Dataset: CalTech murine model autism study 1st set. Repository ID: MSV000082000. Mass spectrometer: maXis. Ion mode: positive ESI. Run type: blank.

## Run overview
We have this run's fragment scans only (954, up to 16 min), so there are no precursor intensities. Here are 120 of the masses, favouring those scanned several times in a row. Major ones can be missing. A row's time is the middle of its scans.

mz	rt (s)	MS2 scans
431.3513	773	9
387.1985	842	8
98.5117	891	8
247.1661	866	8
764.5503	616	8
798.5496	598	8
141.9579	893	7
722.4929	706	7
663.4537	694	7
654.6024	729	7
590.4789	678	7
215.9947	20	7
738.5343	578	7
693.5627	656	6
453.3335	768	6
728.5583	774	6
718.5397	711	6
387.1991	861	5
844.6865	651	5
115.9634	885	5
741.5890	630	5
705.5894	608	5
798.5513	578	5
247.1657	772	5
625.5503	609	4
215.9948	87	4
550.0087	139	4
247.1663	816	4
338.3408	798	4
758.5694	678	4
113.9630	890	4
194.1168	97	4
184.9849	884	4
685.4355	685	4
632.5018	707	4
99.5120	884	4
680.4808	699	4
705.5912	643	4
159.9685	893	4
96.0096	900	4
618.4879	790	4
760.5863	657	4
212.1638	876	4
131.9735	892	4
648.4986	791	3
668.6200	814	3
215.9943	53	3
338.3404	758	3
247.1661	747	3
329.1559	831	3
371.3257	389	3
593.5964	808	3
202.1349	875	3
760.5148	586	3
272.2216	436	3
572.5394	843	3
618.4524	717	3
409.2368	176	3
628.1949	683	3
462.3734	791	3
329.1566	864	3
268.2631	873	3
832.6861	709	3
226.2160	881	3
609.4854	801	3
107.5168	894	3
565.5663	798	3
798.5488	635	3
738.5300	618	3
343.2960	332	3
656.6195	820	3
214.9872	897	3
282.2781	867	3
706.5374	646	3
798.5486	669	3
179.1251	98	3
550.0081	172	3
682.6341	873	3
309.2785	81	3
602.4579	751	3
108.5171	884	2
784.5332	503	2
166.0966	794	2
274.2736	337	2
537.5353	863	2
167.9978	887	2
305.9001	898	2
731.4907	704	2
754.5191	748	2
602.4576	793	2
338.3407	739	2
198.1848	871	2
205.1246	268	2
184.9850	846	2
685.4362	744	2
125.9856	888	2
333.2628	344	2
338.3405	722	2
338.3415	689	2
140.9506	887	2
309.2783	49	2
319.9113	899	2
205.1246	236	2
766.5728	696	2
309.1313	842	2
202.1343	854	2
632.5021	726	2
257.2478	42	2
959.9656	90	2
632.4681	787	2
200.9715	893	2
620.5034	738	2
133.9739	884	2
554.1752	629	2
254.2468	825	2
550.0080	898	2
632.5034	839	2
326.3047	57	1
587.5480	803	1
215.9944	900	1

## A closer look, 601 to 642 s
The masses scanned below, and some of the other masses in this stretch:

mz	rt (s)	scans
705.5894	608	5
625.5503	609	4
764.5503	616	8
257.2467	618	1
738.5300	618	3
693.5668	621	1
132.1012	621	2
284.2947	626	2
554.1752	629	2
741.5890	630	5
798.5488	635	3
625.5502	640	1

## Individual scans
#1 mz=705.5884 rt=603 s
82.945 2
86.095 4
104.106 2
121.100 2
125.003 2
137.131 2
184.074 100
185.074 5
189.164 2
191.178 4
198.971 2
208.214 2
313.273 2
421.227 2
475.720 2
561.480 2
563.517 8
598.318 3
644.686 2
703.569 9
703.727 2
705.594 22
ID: sphingomyelin; SM 34:0;O2; C39H81N2O6P; [M+H]+.

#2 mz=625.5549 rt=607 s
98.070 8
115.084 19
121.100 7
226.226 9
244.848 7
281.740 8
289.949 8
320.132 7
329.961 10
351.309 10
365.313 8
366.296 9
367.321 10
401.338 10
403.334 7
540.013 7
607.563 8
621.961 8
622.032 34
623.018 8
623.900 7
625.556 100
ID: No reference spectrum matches. No formula scored well.

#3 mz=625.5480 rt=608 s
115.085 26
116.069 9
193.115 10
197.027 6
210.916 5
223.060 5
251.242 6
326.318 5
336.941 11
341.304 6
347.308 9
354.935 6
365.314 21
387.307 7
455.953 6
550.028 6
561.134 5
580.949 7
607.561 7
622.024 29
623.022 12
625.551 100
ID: Ion formula probably C37H73N2O5+. A better scan would help confirm this.

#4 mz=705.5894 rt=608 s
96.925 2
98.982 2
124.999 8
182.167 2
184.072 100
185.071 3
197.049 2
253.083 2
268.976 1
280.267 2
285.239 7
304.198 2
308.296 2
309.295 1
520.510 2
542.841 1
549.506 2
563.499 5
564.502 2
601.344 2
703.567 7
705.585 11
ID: Fragments are those of a sphingomyelin. Mass fits SM 34:0;O2, C39H81N2O6P, as [M+H]+.
Peak assignments:
- 705.585 C39H82N2O6P+ precursor
- 184.072 C5H15NO4P+
- 124.999 C2H6O4P+

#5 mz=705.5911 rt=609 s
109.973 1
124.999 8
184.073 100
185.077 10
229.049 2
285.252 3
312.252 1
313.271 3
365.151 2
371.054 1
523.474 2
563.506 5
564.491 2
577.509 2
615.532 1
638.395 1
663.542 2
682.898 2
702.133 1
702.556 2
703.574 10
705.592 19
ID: sphingomyelin; SM 34:0;O2; C39H81N2O6P; [M+H]+.
Peak assignments:
- 705.592 C39H82N2O6P+ precursor
- 184.073 C5H15NO4P+

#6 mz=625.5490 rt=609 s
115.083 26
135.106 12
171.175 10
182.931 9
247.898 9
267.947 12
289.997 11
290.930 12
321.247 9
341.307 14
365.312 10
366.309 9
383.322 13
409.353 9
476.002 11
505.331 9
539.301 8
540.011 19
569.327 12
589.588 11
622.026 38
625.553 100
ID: Ion formula probably C37H73N2O5+.

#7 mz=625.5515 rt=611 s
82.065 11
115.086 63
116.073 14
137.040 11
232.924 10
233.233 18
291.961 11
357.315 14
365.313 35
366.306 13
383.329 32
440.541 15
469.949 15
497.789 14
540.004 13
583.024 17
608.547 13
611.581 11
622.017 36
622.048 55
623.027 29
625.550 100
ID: Likely NAOrn 15:0/17:0, CCCCCCCCCCCCCCC(=O)OC(CCCCCCCC)CCCCCCCC(=O)NC(CCCN)C(=O)O or a close isomer (C37H72N2O5, [M+H]+).

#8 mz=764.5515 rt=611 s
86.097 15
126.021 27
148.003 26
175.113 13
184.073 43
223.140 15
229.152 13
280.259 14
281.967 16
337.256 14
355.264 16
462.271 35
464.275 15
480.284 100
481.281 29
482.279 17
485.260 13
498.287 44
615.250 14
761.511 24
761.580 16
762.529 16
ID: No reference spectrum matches. No formula scored well.

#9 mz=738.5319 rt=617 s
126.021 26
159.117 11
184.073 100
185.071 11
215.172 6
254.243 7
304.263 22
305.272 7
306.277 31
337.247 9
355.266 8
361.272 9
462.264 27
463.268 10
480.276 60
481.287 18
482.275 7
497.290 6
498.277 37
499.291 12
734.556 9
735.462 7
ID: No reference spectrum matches. No formula scored well.

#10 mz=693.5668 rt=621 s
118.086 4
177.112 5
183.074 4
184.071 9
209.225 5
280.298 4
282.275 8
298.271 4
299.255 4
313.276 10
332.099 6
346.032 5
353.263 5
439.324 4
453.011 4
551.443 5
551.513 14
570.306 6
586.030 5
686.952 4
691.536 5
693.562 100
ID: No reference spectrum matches. No formula scored well.

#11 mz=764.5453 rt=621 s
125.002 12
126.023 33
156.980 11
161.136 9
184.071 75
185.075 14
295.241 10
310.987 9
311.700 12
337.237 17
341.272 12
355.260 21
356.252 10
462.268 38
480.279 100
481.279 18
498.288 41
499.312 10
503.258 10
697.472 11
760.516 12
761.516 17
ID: Ion formula probably C40H79NO10P+.

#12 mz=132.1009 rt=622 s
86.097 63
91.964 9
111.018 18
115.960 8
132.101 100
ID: Likely formula C6H13NO2 ([M+H]+, ion C6H14NO2+).
Structure candidates for C6H13NO2 [M+H]+, most likely first:
- Isoleucine, CCC(C)C(N)C(=O)O (0.26)
- Leucine, CC(C)CC(N)C(=O)O (0.04)
- not listed (0.70)
Peak assignments:
- 132.101 C6H14NO2+ precursor
- 86.097 C5H12N+ (loss of CH2O2)

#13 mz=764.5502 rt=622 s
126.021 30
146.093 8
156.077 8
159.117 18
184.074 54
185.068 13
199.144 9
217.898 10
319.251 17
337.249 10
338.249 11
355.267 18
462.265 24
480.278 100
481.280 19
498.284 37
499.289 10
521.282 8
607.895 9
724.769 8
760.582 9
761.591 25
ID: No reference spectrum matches. No formula scored well.

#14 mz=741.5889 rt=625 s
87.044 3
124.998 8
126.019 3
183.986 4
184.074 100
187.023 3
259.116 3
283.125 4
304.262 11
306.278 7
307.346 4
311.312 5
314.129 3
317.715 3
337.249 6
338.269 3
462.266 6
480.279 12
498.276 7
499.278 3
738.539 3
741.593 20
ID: Ion formula probably C42H82N2O6P+.
Peak assignments:
- 741.593 C42H82N2O6P+ precursor
- 306.278 C20H36NO+
- 304.262 C20H34NO+
- 184.074 C5H15NO4P+
- 124.998 C4HN2O3+

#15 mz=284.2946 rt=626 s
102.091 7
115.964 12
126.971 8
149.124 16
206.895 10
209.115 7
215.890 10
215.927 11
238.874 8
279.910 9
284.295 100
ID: The ion is C18H38NO+.

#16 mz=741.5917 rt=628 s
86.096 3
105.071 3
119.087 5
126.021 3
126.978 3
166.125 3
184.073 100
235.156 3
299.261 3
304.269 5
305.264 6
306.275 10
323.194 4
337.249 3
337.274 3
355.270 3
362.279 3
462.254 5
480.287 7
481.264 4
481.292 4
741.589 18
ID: Ion formula probably C42H82N2O6P+.
Peak assignments:
- 741.589 C42H82N2O6P+ precursor
- 184.073 C5H15NO4P+

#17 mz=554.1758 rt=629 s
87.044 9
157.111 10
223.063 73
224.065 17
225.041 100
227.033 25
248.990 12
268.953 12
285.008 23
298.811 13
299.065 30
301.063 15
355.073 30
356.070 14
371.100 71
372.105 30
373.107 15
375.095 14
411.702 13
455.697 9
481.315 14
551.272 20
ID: Reads as siloxane background ion.

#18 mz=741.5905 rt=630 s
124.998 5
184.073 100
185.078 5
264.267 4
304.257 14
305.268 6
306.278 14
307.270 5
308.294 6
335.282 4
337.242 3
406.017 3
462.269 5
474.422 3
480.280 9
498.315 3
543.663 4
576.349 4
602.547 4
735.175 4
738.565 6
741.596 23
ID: Ion formula probably C42H82N2O6P+.
Peak assignments:
- 741.596 C42H82N2O6P+ precursor
- 308.294 C20H38NO+
- 306.278 C20H36NO+
- 184.073 C5H15NO4P+
- 124.998 C4HN2O3+

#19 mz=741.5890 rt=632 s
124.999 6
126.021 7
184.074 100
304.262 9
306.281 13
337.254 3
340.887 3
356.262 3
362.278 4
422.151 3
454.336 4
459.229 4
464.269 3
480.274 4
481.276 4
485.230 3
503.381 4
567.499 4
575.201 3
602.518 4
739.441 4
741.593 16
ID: Ion formula probably C42H82N2O6P+.
Peak assignments:
- 741.593 C42H82N2O6P+ precursor
- 304.262 C20H34NO+
- 124.999 C2H6O4P+

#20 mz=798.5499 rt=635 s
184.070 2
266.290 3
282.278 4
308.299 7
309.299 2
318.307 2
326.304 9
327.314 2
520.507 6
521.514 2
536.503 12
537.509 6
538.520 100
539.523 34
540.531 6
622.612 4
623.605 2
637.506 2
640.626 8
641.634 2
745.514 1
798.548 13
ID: Probably PI-Cer 34:0;O3, C40H80NO12P, as [M+H]+.
Peak assignments:
- 798.548 C40H81NO12P+ precursor
- 540.531 C34H70NO3+
- 538.520 C34H68NO3+
- 536.503 C34H66NO3+
- 520.507 C34H66NO2+
- 326.304 C20H40NO2+

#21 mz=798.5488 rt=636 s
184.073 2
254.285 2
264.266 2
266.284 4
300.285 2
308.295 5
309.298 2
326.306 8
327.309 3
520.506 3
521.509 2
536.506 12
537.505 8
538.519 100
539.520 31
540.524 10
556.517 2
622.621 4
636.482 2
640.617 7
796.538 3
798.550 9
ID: Probably PI-Cer 34:0;O3, C40H80NO12P, as [M+H]+.
Peak assignments:
- 798.550 C40H81NO12P+ precursor
- 538.519 C34H68NO3+
- 326.306 C20H40NO2+
- 308.295 C20H38NO+

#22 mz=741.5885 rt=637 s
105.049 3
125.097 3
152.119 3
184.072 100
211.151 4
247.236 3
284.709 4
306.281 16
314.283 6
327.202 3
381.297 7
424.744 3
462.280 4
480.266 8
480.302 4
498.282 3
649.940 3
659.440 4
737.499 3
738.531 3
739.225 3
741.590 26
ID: Ion formula probably C42H82N2O6P+.
Peak assignments:
- 741.590 C42H82N2O6P+ precursor
- 314.283 C22H36N+
- 184.072 C5H15NO4P+

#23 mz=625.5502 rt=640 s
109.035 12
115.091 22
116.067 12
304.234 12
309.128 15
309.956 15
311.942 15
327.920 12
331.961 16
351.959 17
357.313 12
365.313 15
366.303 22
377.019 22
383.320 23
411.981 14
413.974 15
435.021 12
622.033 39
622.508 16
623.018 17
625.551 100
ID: Ion formula probably C37H73N2O5+. Some main peaks are unassigned, so the spectrum may be mixed.

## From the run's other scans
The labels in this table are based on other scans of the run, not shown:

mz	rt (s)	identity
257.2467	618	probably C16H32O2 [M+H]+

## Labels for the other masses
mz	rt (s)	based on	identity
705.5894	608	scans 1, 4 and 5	SM 34:0;O2, C39H81N2O6P [M+H]+
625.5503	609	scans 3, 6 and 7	likely NAOrn 15:0/17:0 or an isomer, C37H72N2O5 [M+H]+
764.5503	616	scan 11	tentatively C40H79NO10P+
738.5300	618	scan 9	unlabelled
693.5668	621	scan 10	unlabelled
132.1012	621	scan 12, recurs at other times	probably C6H13NO2 [M+H]+ (perhaps background, or a peak's tail)
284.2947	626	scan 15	probably C18H38NO+
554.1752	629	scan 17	probably a siloxane background ion
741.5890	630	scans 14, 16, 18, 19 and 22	tentatively C42H82N2O6P+
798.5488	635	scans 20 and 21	likely PI-Cer 34:0;O3, C40H80NO12P [M+H]+
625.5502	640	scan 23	tentatively C37H73N2O5+ (the spectrum may be mixed)